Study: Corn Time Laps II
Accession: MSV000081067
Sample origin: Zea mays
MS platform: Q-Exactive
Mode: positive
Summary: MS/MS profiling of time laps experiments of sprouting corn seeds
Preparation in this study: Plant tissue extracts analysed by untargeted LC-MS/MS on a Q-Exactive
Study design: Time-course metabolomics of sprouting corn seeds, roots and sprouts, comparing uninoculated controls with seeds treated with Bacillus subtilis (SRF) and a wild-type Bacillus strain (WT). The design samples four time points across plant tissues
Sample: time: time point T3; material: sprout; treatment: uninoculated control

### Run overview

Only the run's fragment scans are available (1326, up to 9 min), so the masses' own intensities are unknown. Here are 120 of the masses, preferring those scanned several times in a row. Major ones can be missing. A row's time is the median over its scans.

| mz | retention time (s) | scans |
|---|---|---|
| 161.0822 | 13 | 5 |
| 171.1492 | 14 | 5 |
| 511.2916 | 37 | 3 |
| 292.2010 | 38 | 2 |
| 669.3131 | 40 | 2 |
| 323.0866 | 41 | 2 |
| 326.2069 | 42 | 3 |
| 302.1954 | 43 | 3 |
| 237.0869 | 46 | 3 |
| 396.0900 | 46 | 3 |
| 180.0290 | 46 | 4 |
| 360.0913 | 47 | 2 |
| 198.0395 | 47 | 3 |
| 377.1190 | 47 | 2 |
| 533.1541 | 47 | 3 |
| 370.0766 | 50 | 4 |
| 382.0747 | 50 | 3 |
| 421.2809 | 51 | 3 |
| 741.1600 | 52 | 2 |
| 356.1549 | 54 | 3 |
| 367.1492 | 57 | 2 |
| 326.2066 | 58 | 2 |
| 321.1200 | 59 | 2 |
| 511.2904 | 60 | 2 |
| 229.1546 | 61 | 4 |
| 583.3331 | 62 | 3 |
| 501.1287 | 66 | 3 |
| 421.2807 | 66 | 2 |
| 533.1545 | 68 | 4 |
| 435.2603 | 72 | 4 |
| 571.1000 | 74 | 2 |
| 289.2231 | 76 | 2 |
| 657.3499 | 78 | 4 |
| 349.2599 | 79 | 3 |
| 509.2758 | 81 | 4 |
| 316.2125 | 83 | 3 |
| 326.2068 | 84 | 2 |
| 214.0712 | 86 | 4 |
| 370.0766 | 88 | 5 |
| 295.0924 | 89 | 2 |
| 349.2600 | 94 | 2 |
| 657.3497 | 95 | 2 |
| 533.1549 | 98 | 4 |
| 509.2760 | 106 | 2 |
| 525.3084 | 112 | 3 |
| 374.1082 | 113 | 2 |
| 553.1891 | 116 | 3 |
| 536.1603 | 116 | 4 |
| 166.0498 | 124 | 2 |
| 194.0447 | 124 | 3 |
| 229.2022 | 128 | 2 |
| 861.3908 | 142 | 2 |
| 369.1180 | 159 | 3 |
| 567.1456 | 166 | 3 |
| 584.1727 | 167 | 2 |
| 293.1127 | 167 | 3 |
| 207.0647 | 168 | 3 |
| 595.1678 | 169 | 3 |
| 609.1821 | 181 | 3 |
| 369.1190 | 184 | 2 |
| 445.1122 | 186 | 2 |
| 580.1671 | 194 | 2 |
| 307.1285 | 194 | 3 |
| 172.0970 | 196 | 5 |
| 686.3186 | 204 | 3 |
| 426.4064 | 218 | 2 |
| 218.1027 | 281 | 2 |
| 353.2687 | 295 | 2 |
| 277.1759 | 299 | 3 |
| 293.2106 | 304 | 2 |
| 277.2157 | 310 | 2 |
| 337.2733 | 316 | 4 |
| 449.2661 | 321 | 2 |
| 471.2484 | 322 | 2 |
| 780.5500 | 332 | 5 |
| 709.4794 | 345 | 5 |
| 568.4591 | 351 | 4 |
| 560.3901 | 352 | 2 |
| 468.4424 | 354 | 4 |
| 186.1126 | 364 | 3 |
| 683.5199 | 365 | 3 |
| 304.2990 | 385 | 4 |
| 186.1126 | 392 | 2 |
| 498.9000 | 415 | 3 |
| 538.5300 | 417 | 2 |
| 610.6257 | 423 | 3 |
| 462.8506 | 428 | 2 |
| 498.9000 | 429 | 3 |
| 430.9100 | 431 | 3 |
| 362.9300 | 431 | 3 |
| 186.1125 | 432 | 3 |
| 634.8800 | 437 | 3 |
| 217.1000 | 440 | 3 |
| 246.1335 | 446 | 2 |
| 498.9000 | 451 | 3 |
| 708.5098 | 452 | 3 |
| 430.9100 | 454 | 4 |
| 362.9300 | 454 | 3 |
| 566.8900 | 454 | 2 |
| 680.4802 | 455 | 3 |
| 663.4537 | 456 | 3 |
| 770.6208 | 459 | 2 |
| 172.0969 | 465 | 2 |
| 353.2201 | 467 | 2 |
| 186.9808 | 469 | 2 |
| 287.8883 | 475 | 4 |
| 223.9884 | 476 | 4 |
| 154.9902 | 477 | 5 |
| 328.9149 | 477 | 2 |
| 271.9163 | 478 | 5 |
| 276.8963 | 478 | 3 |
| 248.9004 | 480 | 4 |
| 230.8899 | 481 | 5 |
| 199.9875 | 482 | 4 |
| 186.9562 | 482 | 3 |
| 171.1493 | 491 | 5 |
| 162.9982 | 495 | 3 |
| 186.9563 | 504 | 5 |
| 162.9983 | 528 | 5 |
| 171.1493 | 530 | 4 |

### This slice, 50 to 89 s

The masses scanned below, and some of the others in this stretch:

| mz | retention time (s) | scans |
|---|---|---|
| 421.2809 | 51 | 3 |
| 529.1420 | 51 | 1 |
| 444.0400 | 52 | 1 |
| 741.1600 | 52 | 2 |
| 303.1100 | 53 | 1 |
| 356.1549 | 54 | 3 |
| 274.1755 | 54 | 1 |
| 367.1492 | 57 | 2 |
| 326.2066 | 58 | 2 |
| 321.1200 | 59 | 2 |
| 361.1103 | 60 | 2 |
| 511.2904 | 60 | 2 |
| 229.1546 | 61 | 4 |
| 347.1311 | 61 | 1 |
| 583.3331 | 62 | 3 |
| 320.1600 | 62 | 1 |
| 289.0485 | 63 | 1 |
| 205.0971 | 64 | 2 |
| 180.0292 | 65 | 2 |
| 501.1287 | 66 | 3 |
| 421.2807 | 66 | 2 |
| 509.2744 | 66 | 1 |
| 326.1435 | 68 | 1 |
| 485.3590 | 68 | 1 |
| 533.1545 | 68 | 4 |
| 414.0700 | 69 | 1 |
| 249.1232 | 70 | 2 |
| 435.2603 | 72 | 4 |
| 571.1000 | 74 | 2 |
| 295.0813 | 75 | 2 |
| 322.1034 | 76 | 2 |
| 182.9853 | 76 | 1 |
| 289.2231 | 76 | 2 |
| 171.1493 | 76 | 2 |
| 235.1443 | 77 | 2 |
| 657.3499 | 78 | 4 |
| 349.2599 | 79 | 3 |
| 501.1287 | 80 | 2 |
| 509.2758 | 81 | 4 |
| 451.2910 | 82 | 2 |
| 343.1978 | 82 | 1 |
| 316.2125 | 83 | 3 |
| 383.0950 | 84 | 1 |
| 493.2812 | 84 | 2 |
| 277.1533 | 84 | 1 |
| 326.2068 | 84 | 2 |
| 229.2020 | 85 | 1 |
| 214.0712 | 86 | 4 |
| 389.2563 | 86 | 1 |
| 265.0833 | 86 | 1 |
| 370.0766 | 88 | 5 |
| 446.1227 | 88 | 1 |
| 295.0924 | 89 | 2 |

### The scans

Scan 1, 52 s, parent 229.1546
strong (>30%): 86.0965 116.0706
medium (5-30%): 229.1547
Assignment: [M+H]+ of C11H20N2O3; a weak lead is H-Ile-Pro-OH, CCC(C)C(N)C(=O)N1CCCC1C(=O)O or something close to it. Class: Carboxylic acids and derivatives.
Fragment ions:
- 229.1547 C11H21N2O3+ (precursor)
- 116.0706 C5H10NO2+
- 86.0965 C5H12N+
Possible structures for C11H20N2O3 [M+H]+ (probability):
- H-Ile-Pro-OH, CCC(C)C(N)C(=O)N1CCCC1C(=O)O, p=0.47
- Leucylproline, CC(C)CC(N)C(=O)N1CCCC1C(=O)O, p=0.16
- none of these, p=0.37

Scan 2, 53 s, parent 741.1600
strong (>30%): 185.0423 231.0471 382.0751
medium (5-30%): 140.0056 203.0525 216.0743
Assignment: C28H34N2NaO20+; most likely C14H17NO10 as [2M+Na]+. No structure assigned. This ion alone may not settle the call.
Fragment ions:
- 231.0471 C7H12NaO7+
- 203.0525 C6H12NaO6+
- 185.0423 C6H10NaO5+

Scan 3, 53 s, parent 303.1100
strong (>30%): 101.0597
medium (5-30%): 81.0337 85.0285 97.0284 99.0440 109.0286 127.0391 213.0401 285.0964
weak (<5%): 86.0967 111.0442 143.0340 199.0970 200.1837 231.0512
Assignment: Ranked ion formulas (unconfirmed): C14H15N4O4+, score 0.54. The first would be C14H14N4O4 as [M+H]+. Assuming C14H15N4O4+: fragment formulas: 127.0391 C6H7O3+, 109.0286 C6H5O2+, 101.0597 C5H9O2+, 99.0440 C5H7O2+, 97.0284 C5H5O2+, 85.0285 C4H5O2+, 81.0337 C5H5O+.

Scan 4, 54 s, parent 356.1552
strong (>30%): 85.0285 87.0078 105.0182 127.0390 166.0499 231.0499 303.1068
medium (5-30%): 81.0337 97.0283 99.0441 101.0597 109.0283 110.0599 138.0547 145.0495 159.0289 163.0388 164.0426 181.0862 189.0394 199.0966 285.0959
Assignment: Ion formula C13H26NO10+; adduct and structure open.
Fragment ions:
- 303.1068 C13H19O8+ (2 H2O + NH3 lost)
- 285.0959 C13H17O7+
- 199.0966 C10H15O4+
- 189.0394 C7H9O6+
- 181.0862 C10H13O3+
- 166.0499 C8H8NO3+
- 163.0388 C9H7O3+
- 159.0289 C6H7O5+
- 145.0495 C6H9O4+
- 127.0390 C6H7O3+
- 109.0283 C6H5O2+
- 105.0182 C3H5O4+
- 101.0597 C5H9O2+
- 99.0441 C5H7O2+
- 97.0283 C5H5O2+
- 87.0078 C3H3O3+
- 85.0285 C4H5O2+
- 81.0337 C5H5O+

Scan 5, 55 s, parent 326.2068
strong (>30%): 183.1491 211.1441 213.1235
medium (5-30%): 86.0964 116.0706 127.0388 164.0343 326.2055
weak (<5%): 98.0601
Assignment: C16H28N3O4+; most likely C16H27N3O4 as [M+H]+. No structure assigned. Class: Polypeptides.
Fragment ions:
- 326.2055 C16H28N3O4+ (precursor)
- 213.1235 C10H17N2O3+
- 211.1441 C11H19N2O2+
- 183.1491 C10H19N2O+
- 164.0343 C8H6NO3+
- 127.0388 C6H7O3+
- 116.0706 C5H10NO2+
- 86.0964 C5H12N+
Possible structures for C16H27N3O4 [M+H]+ (probability):
- Ile-Pro-Pro, CCC(C)C(N)C(=O)N1CCCC1C(=O)N1CCCC1C(=O)O, p=0.47
- Leu-Pro-Pro, CC(C)CC(N)C(=O)N1CCCC1C(=O)N1CCCC1C(=O)O, p=0.32
- none of these, p=0.21

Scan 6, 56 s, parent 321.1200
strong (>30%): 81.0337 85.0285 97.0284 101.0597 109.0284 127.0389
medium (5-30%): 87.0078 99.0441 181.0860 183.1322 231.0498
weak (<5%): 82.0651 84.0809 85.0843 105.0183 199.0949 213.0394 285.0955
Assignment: C13H21O9+; most likely C13H20O9 as [M+H]+. No structure assigned.
Fragment ions:
- 231.0498 C9H11O7+ (C4H10O2 lost)
- 181.0860 C10H13O3+
- 127.0389 C6H7O3+
- 109.0284 C6H5O2+
- 105.0183 C3H5O4+
- 101.0597 C5H9O2+
- 99.0441 C5H7O2+
- 97.0284 C5H5O2+
- 87.0078 C3H3O3+
- 85.0285 C4H5O2+
- 81.0337 C5H5O+

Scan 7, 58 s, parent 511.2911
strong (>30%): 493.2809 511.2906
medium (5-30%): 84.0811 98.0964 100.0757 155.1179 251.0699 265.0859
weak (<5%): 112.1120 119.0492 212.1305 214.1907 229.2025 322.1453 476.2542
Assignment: C28H39N4O5+; most likely C28H38N4O5 as [M+H]+. No structure assigned.
Fragment ions:
- 511.2906 C28H39N4O5+ (precursor)
- 493.2809 C28H37N4O4+ (H2O lost)
- 476.2542 C28H34N3O4+ (H2O + NH3 lost)
- 322.1453 C20H20NO3+
- 265.0859 C17H13O3+
- 251.0699 C16H11O3+
- 229.2025 C11H25N4O+
- 214.1907 C11H24N3O+
- 155.1179 C8H15N2O+
- 119.0492 C8H7O+
- 100.0757 C5H10NO+
- 98.0964 C6H12N+
- 84.0811 C5H10N+

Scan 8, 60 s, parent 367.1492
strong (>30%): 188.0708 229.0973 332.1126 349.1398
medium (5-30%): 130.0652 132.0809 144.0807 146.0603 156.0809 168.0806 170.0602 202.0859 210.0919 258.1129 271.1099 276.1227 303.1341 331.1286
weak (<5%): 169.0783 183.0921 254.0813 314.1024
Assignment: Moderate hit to 1-beta-D-Glucopyranosyl-L-tryptophan, NC(Cc1cn(C2OC(CO)C(O)C(O)C2O)c2ccccc12)C(=O)O; C17H22N2O7 as [M+H]+. The formula is firmer than the structure. (Nucleosides, nucleotides, and analogues / Nucleoside and nucleotide analogues).
Fragment ions:
- 332.1126 C17H18NO6+ (H2O + NH3 lost)
- 314.1024 C17H16NO5+ (2 H2O + NH3 lost)
- 303.1341 C16H19N2O4+ (CH2O2 + H2O lost)
- 276.1227 C15H18NO4+ (C2H5NO3 lost)
- 258.1129 C15H16NO3+
- 229.0973 C13H13N2O2+
- 210.0919 C14H12NO+
- 202.0859 C12H12NO2+
- 188.0708 C11H10NO2+
- 183.0921 C12H11N2+
- 170.0602 C11H8NO+
- 168.0806 C12H10N+
- 156.0809 C11H10N+
- 146.0603 C9H8NO+
- 144.0807 C10H10N+
- 132.0809 C9H10N+
- 130.0652 C9H8N+

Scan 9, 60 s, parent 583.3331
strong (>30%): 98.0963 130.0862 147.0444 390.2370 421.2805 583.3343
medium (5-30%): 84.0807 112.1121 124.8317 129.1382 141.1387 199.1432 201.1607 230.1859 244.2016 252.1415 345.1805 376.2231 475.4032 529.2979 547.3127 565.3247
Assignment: C28H47N4O9+; most likely C28H46N4O9 as [M+H]+. No structure assigned. Class: Cinnamic acids and derivatives.
Fragment ions:
- 583.3343 C28H47N4O9+ (precursor)
- 565.3247 C28H45N4O8+ (H2O lost)
- 547.3127 C28H43N4O7+ (2 H2O lost)
- 529.2979 C25H43N3O9+•
- 421.2805 C22H37N4O4+
- 376.2231 C20H30N3O4+
- 345.1805 C19H25N2O4+
- 244.2016 C12H26N3O2+
- 230.1859 C11H24N3O2+
- 201.1607 C10H21N2O2+
- 199.1432 C10H19N2O2+
- 147.0444 C9H7O2+
- 141.1387 C8H17N2+
- 130.0862 C6H12NO2+
- 129.1382 C7H17N2+
- 112.1121 C7H14N+
- 98.0963 C6H12N+
- 84.0807 C5H10N+

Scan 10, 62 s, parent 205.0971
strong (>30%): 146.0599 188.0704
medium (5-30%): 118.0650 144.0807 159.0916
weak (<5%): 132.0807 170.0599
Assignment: [M+H]+, C11H12N2O2, NC(Cc1c[nH]c2ccccc12)C(=O)O, Tryptophan [level 2] Ambiguous: O=C(O)CNCc1c[nH]c2ccccc12 fits too. Class: Indoles and derivatives.
Fragment ions:
- 188.0704 C11H10NO2+ (NH3 lost)
- 170.0599 C11H8NO+ (H2O + NH3 lost)
- 159.0916 C10H11N2+ (CH2O2 lost)
- 146.0599 C9H8NO+ (C2H5NO lost)
- 144.0807 C10H10N+ (CH3NO2 lost)
- 132.0807 C9H10N+ (C2H3NO2 lost)
- 118.0650 C8H8N+ (C3H5NO2 lost)

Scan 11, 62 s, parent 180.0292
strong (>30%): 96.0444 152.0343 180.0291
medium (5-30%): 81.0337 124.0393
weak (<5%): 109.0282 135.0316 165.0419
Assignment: Ion formula C8H6NO4+; adduct and structure open.
Fragment ions:
- 180.0291 C8H6NO4+ (precursor)
- 152.0343 C7H6NO3+ (CO lost)
- 124.0393 C6H6NO2+ (C2O2 lost)
- 109.0282 C6H5O2+ (C2HNO2 lost)
- 96.0444 C5H6NO+ (C3O3 lost)
- 81.0337 C5H5O+ (C3HNO3 lost)

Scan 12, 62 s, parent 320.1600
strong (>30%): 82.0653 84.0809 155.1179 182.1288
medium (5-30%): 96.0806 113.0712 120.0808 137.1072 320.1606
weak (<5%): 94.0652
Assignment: Ranked ion formulas (unconfirmed): C16H22N3O4+, score 0.74. The first would be C16H21N3O4 as [M+H]+. Assuming C16H22N3O4+: fragments: 182.1288 C9H16N3O+, 155.1179 C8H15N2O+, 137.1072 C8H13N2+, 120.0808 C8H10N+, 113.0712 C5H9N2O+, 96.0806 C6H10N+, 94.0652 C6H8N+, 84.0809 C5H10N+, 82.0653 C5H8N+.

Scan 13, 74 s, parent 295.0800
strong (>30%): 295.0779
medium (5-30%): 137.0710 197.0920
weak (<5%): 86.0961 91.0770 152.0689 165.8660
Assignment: Small ions: 137.0710 C7H9N2O+, 86.0961 C5H12N+. Often a marker: 86.0961 (leucine or isoleucine immonium); isomers are possible.

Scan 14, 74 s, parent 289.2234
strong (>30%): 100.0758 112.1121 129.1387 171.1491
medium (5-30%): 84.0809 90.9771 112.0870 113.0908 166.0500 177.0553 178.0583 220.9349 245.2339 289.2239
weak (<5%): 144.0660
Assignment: C13H29N4O3+; most likely C13H28N4O3 as [M+H]+. No structure assigned. Class: Carboxylic acids and derivatives.
Fragment ions:
- 289.2239 C13H29N4O3+ (precursor)
- 245.2339 C12H29N4O+ (CO2 lost)
- 171.1491 C9H19N2O+
- 129.1387 C7H17N2+
- 112.1121 C7H14N+
- 112.0870 C5H10N3+
- 100.0758 C5H10NO+
- 84.0809 C5H10N+
Possible structures for C13H28N4O3 [M+H]+ (probability):
- NCCCNCCCCNCCCNC(=O)CC(=O)O (in silico), p=0.19
- none of these, p=0.81

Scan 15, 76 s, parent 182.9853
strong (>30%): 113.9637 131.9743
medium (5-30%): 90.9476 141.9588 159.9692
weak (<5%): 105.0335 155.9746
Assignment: Reads as inorganic or metal-containing ion.

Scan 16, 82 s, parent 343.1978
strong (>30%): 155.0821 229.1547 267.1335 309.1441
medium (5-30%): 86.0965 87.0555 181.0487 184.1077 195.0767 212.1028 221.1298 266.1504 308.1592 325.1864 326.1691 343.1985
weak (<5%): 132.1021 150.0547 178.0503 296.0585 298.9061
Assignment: Ion formula probably C15H27N4O5+.
Fragment ions:
- 343.1985 C15H27N4O5+ (precursor)
- 325.1864 C15H25N4O4+ (H2O lost)
- 308.1592 C15H22N3O4+ (H2O + NH3 lost)
- 267.1335 C13H19N2O4+ (C2H8N2O lost)
- 266.1504 C13H20N3O3+ (C2H7NO2 lost)
- 229.1547 C11H21N2O3+
- 212.1028 C9H14N3O3+
- 195.0767 C9H11N2O3+
- 184.1077 C8H14N3O2+
- 181.0487 C9H9O4+
- 178.0503 C9H8NO3+
- 155.0821 C7H11N2O2+
- 87.0555 C3H7N2O+
- 86.0965 C5H12N+

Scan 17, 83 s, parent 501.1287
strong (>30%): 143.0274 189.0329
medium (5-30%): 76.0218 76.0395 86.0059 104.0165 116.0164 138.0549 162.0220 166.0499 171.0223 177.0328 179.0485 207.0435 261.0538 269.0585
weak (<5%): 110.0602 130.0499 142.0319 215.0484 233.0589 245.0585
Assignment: Ion formula probably C19H25N4O10S+.
Fragment ions:
- 166.0499 C8H8NO3+
- 162.0220 C5H8NO3S+
- 143.0274 C5H7N2OS+
- 138.0549 C7H8NO2+
- 130.0499 C5H8NO3+
- 116.0164 C4H6NOS+
- 110.0602 C6H8NO+
- 104.0165 C3H6NOS+
- 86.0059 C3H4NS+
- 76.0395 C2H6NO2+
- 76.0218 C2H6NS+

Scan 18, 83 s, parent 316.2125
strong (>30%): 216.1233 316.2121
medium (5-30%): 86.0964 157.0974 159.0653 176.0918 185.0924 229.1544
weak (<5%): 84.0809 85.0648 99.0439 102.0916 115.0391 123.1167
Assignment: [M+H]+ of C16H29NO5; best candidate, uncertain: COC(=O)CCC(=O)OCCN1C(C)(C)CC(O)CC1(C)C.
Fragment ions:
- 316.2121 C16H30NO5+ (precursor)
- 216.1233 C10H18NO4+
- 176.0918 C7H14NO4+
- 159.0653 C7H11O4+
- 115.0391 C5H7O3+
- 102.0916 C5H12NO+
- 99.0439 C5H7O2+
- 86.0964 C5H12N+
- 85.0648 C5H9O+
Possible structures for C16H29NO5 [M+H]+ (probability):
- COC(=O)CCC(=O)OCCN1C(C)(C)CC(O)CC1(C)C, p=0.64
- C=C(CC(=O)OC)OOCCN1C(C)(C)CC(O)CC1(C)C, p=0.06
- COC(=O)CCC(=O)OCCN1C(C)(C)CCC(O)C1(C)C, p=0.03
- none of these, p=0.27

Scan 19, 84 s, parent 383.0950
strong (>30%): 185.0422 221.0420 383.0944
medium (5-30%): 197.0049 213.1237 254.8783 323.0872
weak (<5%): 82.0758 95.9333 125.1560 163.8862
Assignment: C15H20NaO10+; most likely C15H20O10 as [M+Na]+. No structure assigned.
Fragment ions:
- 383.0944 C15H20NaO10+ (precursor)
- 221.0420 C9H10NaO5+
- 197.0049 C6H6NaO6+
- 185.0422 C6H10NaO5+
Possible structures for C15H20O10 [M+Na]+ (probability):
- Benzoic acid + 1O, 2MeO, O-Hex, COc1cc(C(=O)OC2OC(CO)C(O)C(O)C2O)cc(OC)c1O, p=0.07
- Glucosyringic acid, COc1cc(C(=O)O)cc(OC)c1OC1OC(CO)C(O)C(O)C1O, p=0.05
- none of these, p=0.88

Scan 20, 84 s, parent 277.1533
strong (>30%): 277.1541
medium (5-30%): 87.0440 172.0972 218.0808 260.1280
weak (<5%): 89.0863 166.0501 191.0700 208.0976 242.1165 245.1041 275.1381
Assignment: Ion formula probably C15H21N2O3+. This scan alone may not settle the call.
Fragment ions:
- 277.1541 C15H21N2O3+ (precursor)
- 260.1280 C15H18NO3+ (NH3 lost)
- 245.1041 C14H15NO3+•
- 242.1165 C15H16NO2+ (H2O + NH3 lost)
- 218.0808 C12H12NO3+ (C3H9N lost)
- 208.0976 C11H14NO3+ (C4H7N lost)
- 191.0700 C11H11O3+ (C4H10N2 lost)
- 172.0972 C8H14NO3+
- 166.0501 C8H8NO3+
- 87.0440 C4H7O2+

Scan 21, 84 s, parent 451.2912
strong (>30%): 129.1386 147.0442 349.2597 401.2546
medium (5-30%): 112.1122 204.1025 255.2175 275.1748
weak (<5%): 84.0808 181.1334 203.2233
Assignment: Ranked ion formulas (unconfirmed): C23H39N4O5+, score 0.26. Small ions: 129.1386 C7H17N2+, 112.1122 C7H14N+.

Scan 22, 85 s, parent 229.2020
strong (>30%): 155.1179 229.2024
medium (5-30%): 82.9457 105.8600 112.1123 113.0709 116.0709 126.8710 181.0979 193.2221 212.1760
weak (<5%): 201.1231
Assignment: C11H25N4O+; most likely C11H24N4O as [M+H]+. No structure assigned.
Fragment ions:
- 229.2024 C11H25N4O+ (precursor)
- 212.1760 C11H22N3O+ (NH3 lost)
- 155.1179 C8H15N2O+ (C3H10N2 lost)
- 113.0709 C5H9N2O+
- 112.1123 C7H14N+
Possible structures for C11H24N4O [M+H]+ (probability):
- NCCCNCCCCN1CCCNC1=O (in silico), p=0.15
- N-(3-aminopropyl)-N'-(3-isocyanatopropyl)butane-1,4-diamine, NCCCNCCCCNCCCN=C=O, p=0.03
- none of these, p=0.82

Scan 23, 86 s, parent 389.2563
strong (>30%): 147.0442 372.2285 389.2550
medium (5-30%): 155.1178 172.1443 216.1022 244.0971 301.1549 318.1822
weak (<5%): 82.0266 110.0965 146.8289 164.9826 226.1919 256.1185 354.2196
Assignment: Ion formula probably C21H33N4O3+.
Fragment ions:
- 389.2550 C21H33N4O3+ (precursor)
- 372.2285 C21H30N3O3+ (NH3 lost)
- 318.1822 C17H24N3O3+ (C4H9N lost)
- 301.1549 C17H21N2O3+ (C4H12N2 lost)
- 244.0971 C14H14NO3+
- 216.1022 C13H14NO2+
- 172.1443 C8H18N3O+
- 155.1178 C8H15N2O+
- 147.0442 C9H7O2+

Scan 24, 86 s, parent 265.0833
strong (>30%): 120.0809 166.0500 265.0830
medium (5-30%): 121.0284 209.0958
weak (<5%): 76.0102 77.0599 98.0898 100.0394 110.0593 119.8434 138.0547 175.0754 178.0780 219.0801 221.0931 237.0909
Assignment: Ion formula probably C12H13N2O5+. This scan alone may not settle the call.
Fragment ions:
- 265.0830 C12H13N2O5+ (precursor)
- 221.0931 C11H13N2O3+ (CO2 lost)
- 175.0754 C11H11O2+ (CH2N2O3 lost)
- 166.0500 C8H8NO3+ (C4H5NO2 lost)
- 138.0547 C7H8NO2+
- 121.0284 C7H5O2+
- 120.0809 C8H10N+
- 110.0593 C6H8NO+
- 100.0394 C4H6NO2+

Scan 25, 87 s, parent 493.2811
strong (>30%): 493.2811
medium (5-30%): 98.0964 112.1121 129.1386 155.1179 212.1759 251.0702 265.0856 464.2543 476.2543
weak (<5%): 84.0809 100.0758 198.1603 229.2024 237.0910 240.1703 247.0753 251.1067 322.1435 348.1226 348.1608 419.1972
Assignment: [M+H]+ of C28H36N4O4; a weak lead is O=C1C2c3cc(ccc3OC2c2ccc(O)cc2)C2CC(O)=NCCCN1CCCCNCCCN2 or something close to it. Class: 2-arylbenzofuran flavonoids.
Fragment ions:
- 493.2811 C28H37N4O4+ (precursor)
- 476.2543 C28H34N3O4+ (NH3 lost)
- 464.2543 C27H34N3O4+ (CH3N lost)
- 419.1972 C25H27N2O4+ (C3H10N2 lost)
- 348.1608 C22H22NO3+
- 348.1226 C21H18NO4+
- 322.1435 C20H20NO3+
- 265.0856 C17H13O3+
- 251.1067 C17H15O2+
- 251.0702 C16H11O3+
- 247.0753 C17H11O2+
- 240.1703 C12H22N3O2+
- 237.0910 C16H13O2+
- 229.2024 C11H25N4O+
- 212.1759 C11H22N3O+
- 198.1603 C10H20N3O+
- 155.1179 C8H15N2O+
- 129.1386 C7H17N2+
- 112.1121 C7H14N+
- 100.0758 C5H10NO+
- 98.0964 C6H12N+
- 84.0809 C5H10N+
Possible structures for C28H36N4O4 [M+H]+ (probability):
- O=C1C2c3cc(ccc3OC2c2ccc(O)cc2)C2CC(O)=NCCCN1CCCCNCCCN2, p=0.42
- O=C1CC2NCCCNCCCCN(CCCN1)C(=O)C1c3c(cccc32)OC1c1ccc(O)cc1, p=0.13
- O=C1CC2NCCCNCCCCN(CCCN1)C(=O)C=Cc1ccc(O)c(c1)Oc1ccc2cc1, p=0.06
- none of these, p=0.39

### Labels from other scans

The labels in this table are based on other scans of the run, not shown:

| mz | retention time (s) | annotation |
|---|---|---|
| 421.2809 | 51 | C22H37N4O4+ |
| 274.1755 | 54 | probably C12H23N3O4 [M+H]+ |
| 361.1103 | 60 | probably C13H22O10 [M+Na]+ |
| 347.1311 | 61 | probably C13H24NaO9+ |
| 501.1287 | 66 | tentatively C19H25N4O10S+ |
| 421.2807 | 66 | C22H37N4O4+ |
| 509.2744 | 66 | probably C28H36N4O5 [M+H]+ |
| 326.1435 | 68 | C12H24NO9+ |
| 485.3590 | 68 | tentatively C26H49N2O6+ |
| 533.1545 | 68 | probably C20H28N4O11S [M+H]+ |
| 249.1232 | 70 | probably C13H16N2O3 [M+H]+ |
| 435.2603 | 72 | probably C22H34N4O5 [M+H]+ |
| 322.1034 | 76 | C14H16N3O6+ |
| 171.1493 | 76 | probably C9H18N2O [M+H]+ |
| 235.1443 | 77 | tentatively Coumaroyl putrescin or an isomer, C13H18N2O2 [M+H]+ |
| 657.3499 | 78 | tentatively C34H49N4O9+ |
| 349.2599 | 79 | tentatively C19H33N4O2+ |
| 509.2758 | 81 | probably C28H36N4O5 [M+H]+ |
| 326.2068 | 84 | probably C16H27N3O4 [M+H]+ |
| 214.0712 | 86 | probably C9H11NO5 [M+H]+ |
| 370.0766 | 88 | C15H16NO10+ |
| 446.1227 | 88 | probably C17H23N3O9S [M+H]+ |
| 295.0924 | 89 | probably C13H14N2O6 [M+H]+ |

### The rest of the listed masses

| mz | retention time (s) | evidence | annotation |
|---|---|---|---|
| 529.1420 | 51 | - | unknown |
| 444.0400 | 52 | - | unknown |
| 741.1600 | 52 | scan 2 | probably C14H17NO10 [2M+Na]+ |
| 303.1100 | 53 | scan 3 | unknown |
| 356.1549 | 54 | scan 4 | C13H26NO10+ |
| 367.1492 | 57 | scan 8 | tentatively 1-beta-D-Glucopyranosyl-L-tryptophan or an isomer, C17H22N2O7 [M+H]+ |
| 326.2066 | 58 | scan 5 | probably C16H27N3O4 [M+H]+ |
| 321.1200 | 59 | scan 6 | probably C13H20O9 [M+H]+ |
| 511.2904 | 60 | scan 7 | probably C28H38N4O5 [M+H]+ |
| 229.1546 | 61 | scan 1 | tentatively H-Ile-Pro-OH or an isomer, C11H20N2O3 [M+H]+ |
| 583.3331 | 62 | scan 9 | probably C28H46N4O9 [M+H]+ |
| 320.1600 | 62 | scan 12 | unknown |
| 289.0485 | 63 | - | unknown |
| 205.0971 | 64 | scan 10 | putatively Tryptophan or an isomer, C11H12N2O2 [M+H]+ |
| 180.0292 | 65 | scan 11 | C8H6NO4+ |
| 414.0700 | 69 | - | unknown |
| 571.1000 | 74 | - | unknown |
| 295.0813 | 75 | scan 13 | unknown |
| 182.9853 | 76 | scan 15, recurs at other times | probably an inorganic or metal-containing ion (perhaps background, or a peak's tail) |
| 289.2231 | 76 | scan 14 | probably C13H28N4O3 [M+H]+ |
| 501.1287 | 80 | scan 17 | tentatively C19H25N4O10S+ |
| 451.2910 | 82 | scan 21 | unknown |
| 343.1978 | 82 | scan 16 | tentatively C15H27N4O5+ |
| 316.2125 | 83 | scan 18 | tentatively COC(=O)CCC(=O)OCCN1C(C)(C)CC(O)CC1(C)C, C16H29NO5 [M+H]+, usually a lab contaminant |
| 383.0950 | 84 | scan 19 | probably C15H20O10 [M+Na]+ |
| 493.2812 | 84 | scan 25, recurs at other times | tentatively O=C1C2c3cc(ccc3OC2c2ccc(O)cc2)C2CC(O)=NCCCN1CCCCNCCCN2 or an isomer, C28H36N4O4 [M+H]+ (perhaps background, or a peak's tail) |
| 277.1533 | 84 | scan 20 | tentatively C15H21N2O3+ |
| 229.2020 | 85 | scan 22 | probably C11H24N4O [M+H]+ |
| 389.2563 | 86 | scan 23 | tentatively C21H33N4O3+ |
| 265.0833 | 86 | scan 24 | tentatively C12H13N2O5+ |